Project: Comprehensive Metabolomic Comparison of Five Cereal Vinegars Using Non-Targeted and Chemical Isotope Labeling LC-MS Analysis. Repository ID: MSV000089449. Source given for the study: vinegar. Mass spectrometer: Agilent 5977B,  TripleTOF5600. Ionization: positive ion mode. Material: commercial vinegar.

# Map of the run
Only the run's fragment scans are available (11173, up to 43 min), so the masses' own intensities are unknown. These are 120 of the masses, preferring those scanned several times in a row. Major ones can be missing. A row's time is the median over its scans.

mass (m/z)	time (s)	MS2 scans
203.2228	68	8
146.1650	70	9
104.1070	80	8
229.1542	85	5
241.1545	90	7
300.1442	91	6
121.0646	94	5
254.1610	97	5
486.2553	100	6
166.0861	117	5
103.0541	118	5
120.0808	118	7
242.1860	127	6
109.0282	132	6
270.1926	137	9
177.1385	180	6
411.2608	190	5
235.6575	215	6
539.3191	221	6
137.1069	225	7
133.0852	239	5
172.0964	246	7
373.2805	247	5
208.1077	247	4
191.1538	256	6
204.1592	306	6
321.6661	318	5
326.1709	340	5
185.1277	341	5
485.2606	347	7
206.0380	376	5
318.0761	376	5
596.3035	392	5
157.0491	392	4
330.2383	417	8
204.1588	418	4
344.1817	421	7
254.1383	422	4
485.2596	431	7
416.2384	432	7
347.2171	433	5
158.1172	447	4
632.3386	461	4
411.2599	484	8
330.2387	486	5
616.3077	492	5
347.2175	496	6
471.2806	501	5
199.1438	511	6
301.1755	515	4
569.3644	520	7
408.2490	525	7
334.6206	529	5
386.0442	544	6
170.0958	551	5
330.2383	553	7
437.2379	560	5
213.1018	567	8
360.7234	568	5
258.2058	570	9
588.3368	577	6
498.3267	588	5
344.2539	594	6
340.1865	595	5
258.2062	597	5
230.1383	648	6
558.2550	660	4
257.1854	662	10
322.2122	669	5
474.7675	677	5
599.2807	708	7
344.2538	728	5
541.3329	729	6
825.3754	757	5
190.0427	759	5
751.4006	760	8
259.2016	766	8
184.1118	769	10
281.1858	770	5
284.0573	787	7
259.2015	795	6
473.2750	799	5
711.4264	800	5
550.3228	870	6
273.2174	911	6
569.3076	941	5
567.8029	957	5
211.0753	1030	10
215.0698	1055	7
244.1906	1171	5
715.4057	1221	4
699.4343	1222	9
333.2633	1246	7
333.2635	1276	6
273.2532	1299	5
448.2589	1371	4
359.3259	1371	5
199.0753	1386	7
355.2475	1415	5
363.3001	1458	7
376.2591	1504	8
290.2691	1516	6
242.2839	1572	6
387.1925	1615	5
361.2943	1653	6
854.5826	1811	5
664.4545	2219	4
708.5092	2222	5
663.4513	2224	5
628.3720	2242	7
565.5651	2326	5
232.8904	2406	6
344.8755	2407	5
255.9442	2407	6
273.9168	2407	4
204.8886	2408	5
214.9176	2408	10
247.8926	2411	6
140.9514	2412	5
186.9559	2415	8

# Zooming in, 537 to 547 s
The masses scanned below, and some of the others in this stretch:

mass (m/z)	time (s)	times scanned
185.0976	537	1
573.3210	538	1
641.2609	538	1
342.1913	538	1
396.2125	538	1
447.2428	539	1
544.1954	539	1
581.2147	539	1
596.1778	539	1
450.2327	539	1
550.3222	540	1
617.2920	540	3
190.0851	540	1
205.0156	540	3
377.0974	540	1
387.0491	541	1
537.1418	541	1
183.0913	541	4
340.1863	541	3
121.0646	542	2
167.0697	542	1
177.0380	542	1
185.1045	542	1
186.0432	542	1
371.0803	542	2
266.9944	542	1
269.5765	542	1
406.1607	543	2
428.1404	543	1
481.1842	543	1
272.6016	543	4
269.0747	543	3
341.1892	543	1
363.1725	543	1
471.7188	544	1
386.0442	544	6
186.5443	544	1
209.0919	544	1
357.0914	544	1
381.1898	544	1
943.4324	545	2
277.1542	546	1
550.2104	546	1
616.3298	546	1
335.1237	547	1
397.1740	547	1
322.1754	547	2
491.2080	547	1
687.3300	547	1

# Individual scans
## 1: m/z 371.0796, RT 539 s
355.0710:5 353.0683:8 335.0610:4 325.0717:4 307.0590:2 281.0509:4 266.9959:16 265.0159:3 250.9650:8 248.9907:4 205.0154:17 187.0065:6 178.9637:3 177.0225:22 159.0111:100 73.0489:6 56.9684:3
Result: Reads as iron adduct ion (FeC18H21NO4+).

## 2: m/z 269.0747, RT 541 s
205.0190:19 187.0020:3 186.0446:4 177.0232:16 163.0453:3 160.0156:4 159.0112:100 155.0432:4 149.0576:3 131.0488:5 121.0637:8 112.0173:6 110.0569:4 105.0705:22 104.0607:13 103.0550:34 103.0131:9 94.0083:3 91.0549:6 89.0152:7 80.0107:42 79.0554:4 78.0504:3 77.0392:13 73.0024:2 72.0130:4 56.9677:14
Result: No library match. Formula: undetermined. By mass alone: 105.0705 C8H9+, 103.0550 C8H7+, 91.0549 C7H7+, 77.0392 C6H5+.

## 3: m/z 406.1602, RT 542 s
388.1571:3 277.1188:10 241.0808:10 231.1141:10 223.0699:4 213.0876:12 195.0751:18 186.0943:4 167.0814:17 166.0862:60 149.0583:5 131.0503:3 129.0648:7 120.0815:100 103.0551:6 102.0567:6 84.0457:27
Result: Composition C19H24N3O7+; not identified further. Class: Carboxylic acids and derivatives.
Peaks: 103.0551: C8H7+ | 120.0815: C8H10N+ | 129.0648: C5H9N2O2+ | 166.0862: C9H12NO2+ | 167.0814: C8H11N2O2+ | 213.0876: C9H13N2O4+ | 231.1141: C13H15N2O2+ | 241.0808: C10H13N2O5+ | 277.1188: C14H17N2O4+

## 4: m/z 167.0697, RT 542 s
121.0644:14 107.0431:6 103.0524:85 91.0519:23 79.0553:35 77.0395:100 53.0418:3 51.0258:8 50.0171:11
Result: Tentatively Tropic acid, O=C(O)C(CO)c1ccccc1 (C9H10O3, [M+H]+).
Ranked candidates for C9H10O3 [M+H]+: Tropic acid, O=C(O)C(CO)c1ccccc1 0.54 | 3-phenyllactic acid, O=C(O)C(O)Cc1ccccc1 0.23 | O=C(O)CC(O)c1ccccc1 0.07 | none of these 0.16
Peaks: 77.0395: C6H5+ | 79.0553: C6H7+ | 121.0644: C8H9O+

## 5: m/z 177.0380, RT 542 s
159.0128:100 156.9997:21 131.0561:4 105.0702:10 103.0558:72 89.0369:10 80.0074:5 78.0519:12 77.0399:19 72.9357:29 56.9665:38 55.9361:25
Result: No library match. Formula: undetermined. By mass alone: 105.0702 C8H9+, 77.0399 C6H5+.

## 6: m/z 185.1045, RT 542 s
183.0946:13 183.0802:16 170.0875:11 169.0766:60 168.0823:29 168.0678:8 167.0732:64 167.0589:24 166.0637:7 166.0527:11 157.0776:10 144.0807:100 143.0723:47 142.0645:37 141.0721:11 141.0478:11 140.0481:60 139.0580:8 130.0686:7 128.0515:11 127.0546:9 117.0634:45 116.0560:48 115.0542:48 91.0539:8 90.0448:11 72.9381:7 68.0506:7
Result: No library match. Formula: undetermined. Mass differences fit C2H7N to 140.0481. By mass alone: 91.0539 C7H7+, 68.0506 C4H6N+.

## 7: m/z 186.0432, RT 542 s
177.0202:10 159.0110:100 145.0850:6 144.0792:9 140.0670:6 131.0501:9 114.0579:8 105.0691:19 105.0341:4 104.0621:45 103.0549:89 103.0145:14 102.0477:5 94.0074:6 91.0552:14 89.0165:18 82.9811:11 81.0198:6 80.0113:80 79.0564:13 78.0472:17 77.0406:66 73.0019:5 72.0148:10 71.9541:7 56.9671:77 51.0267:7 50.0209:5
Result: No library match. Formula: undetermined.

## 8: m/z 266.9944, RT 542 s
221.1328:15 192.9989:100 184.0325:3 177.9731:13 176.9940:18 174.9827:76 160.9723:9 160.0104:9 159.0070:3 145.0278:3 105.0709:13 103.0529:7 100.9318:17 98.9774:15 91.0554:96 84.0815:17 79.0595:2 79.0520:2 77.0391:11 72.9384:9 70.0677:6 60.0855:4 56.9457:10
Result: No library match. Formula: undetermined. By mass alone: 77.0391 C6H5+.

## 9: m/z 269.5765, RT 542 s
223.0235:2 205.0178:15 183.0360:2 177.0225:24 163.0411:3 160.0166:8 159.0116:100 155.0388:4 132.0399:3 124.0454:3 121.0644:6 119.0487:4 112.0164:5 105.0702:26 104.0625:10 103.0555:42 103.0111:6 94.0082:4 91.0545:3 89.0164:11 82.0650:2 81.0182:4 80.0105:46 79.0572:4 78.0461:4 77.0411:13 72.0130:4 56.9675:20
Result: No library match. Formula: undetermined.

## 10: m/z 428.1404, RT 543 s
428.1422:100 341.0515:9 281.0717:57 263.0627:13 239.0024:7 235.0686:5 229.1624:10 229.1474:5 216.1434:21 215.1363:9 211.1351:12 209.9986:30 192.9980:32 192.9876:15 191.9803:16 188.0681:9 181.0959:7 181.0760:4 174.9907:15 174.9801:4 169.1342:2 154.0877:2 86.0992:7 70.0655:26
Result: Composition C19H23N3NaO7+; not identified further. This ion alone may not settle the call.

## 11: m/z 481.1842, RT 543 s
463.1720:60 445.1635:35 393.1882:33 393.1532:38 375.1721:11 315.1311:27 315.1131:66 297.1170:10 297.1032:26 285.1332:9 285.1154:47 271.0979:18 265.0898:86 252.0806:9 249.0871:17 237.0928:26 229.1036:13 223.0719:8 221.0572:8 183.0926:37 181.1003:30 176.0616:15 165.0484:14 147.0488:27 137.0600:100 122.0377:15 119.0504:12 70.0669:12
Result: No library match. Candidate ion formulas, none certain: C26H26N4NaO4+ 0.08. Mass differences fit 2 H2O to 445.1635.

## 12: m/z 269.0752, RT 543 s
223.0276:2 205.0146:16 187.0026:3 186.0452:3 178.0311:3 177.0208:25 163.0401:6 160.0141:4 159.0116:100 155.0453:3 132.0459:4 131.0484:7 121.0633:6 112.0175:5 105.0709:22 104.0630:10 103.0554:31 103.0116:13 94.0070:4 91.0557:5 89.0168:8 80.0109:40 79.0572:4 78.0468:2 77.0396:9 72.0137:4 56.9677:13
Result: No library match. Formula: undetermined. By mass alone: 105.0709 C8H9+, 103.0554 C8H7+, 77.0396 C6H5+.

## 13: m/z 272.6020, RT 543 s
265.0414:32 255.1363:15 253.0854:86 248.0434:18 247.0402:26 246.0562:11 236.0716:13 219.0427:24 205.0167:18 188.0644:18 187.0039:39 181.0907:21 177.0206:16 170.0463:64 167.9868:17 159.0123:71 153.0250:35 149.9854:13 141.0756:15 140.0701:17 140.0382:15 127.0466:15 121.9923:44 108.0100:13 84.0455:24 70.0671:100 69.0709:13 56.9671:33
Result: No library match. Formula: undetermined. By mass alone: 69.0709 C5H9+.

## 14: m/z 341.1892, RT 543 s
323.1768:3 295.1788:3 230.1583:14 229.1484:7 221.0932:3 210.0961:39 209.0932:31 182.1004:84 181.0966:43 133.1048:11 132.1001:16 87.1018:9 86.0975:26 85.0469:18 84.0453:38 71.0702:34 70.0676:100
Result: Best ion formula, uncertain: C16H26N3O5+. The selected precursor is its M+1 isotope peak.

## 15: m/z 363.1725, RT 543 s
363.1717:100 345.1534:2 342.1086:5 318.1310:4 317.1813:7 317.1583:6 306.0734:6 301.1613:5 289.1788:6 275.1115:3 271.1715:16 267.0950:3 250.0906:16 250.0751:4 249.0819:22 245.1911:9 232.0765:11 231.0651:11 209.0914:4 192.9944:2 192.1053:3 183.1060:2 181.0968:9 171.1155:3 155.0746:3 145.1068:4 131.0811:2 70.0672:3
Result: Best ion formula, uncertain: C16H25N3NaO5+. The selected precursor is its M+1 isotope peak.

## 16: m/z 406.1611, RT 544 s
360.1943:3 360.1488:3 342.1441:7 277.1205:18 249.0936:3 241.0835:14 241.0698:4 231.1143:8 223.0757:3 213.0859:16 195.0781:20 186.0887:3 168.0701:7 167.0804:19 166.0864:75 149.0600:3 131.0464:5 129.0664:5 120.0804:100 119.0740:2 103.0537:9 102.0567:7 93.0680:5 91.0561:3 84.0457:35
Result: Composition C19H24N3O7+; not identified further. Class: Carboxylic acids and derivatives.
Peaks: 103.0537: C8H7+ | 120.0804: C8H10N+ | 129.0664: C5H9N2O2+ | 131.0464: C4H7N2O3+ | 166.0864: C9H12NO2+ | 195.0781: C9H11N2O3+ | 213.0859: C9H13N2O4+ | 231.1143: C13H15N2O2+ | 241.0835: C10H13N2O5+ | 342.1441: C18H20N3O4+

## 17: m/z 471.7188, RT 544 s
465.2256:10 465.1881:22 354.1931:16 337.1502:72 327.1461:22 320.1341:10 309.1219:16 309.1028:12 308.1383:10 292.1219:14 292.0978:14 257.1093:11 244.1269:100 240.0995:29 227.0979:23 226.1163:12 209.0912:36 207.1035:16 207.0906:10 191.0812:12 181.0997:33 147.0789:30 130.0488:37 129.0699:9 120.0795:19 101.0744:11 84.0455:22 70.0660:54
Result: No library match. Formula: undetermined. By mass alone: 129.0699 C10H9+, 84.0455 C4H6NO+, 70.0660 C4H8N+. Commonly read as 84.0455 (glutamate or glutamine fragment), 70.0660 (proline immonium), though other structures fit.

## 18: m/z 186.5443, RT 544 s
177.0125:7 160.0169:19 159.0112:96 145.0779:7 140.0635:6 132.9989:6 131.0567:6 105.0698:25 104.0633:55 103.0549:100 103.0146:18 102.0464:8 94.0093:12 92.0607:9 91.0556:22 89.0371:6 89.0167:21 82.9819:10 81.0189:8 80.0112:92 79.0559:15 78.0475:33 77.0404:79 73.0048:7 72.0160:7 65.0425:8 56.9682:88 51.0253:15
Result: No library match. Formula: undetermined.

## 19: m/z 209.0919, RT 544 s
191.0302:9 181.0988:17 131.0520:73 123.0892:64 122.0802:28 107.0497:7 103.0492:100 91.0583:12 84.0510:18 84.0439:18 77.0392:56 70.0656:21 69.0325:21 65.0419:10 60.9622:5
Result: Best ion formula, uncertain: C10H13N2O3+. May be an in-source fragment.

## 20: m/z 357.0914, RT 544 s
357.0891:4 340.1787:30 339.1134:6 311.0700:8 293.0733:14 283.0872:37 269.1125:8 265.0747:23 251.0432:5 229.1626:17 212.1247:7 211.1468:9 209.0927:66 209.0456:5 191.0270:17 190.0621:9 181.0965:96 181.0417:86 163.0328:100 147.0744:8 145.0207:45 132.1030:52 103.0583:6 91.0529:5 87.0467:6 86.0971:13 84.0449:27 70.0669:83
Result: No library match. Formula: undetermined. By mass alone: 132.1030 C6H14NO2+, 86.0971 C5H12N+, 84.0449 C4H6NO+. Commonly read as 84.0449 (glutamate or glutamine fragment), though other structures fit.

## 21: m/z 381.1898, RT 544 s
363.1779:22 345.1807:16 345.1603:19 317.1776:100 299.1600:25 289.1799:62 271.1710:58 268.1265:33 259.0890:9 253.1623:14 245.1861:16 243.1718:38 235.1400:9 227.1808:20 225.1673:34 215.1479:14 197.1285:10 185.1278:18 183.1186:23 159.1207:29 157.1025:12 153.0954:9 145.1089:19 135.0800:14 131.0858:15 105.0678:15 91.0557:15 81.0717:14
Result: C20H29O7+; most likely C20H28O7 as [M+H]+. No structure assigned.

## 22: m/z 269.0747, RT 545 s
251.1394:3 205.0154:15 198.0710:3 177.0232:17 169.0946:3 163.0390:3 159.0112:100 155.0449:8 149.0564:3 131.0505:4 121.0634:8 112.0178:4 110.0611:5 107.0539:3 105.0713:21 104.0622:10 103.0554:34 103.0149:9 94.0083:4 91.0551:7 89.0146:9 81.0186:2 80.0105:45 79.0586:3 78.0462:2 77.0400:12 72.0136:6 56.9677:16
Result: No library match. Formula: undetermined. By mass alone: 155.0449 C6H7N2O3+, 110.0611 C6H8NO+, 103.0554 C8H7+, 91.0551 C7H7+.

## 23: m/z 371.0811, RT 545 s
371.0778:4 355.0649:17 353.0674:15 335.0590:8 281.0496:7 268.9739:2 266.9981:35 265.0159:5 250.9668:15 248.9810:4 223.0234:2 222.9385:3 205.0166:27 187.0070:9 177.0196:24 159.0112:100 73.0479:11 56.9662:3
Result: Reads as iron adduct ion (FeC18H21NO4+).

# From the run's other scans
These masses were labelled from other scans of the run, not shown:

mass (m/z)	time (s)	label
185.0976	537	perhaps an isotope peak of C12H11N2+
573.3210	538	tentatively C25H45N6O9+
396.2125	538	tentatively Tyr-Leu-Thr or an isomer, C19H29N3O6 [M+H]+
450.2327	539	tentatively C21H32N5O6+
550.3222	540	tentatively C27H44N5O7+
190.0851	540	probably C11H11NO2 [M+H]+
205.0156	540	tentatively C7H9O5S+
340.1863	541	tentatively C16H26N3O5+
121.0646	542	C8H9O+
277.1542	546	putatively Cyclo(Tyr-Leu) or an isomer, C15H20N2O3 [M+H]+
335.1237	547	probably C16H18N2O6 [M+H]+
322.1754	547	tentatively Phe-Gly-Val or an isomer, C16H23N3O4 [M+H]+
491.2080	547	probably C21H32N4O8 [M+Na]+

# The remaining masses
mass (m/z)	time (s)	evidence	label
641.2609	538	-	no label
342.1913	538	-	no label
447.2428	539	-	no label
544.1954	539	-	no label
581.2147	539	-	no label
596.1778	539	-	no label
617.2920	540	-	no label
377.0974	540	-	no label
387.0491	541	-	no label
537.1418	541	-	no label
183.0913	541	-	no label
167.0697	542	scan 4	tentatively Tropic acid, C9H10O3 [M+H]+
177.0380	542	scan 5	no label
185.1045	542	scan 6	no label
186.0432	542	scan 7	no label
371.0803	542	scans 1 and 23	probably an iron adduct ion
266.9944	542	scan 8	no label
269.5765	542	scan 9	no label
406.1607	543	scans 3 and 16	C19H24N3O7+
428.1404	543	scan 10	probably C19H23N3NaO7+
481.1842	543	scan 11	no label
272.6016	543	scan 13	no label
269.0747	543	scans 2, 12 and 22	no label
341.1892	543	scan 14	perhaps an isotope peak of C16H26N3O5+
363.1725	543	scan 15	perhaps an isotope peak of C16H25N3NaO5+
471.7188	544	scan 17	no label
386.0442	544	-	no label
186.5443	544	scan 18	no label
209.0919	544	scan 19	tentatively C10H13N2O3+
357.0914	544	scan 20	no label
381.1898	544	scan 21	probably C20H28O7 [M+H]+
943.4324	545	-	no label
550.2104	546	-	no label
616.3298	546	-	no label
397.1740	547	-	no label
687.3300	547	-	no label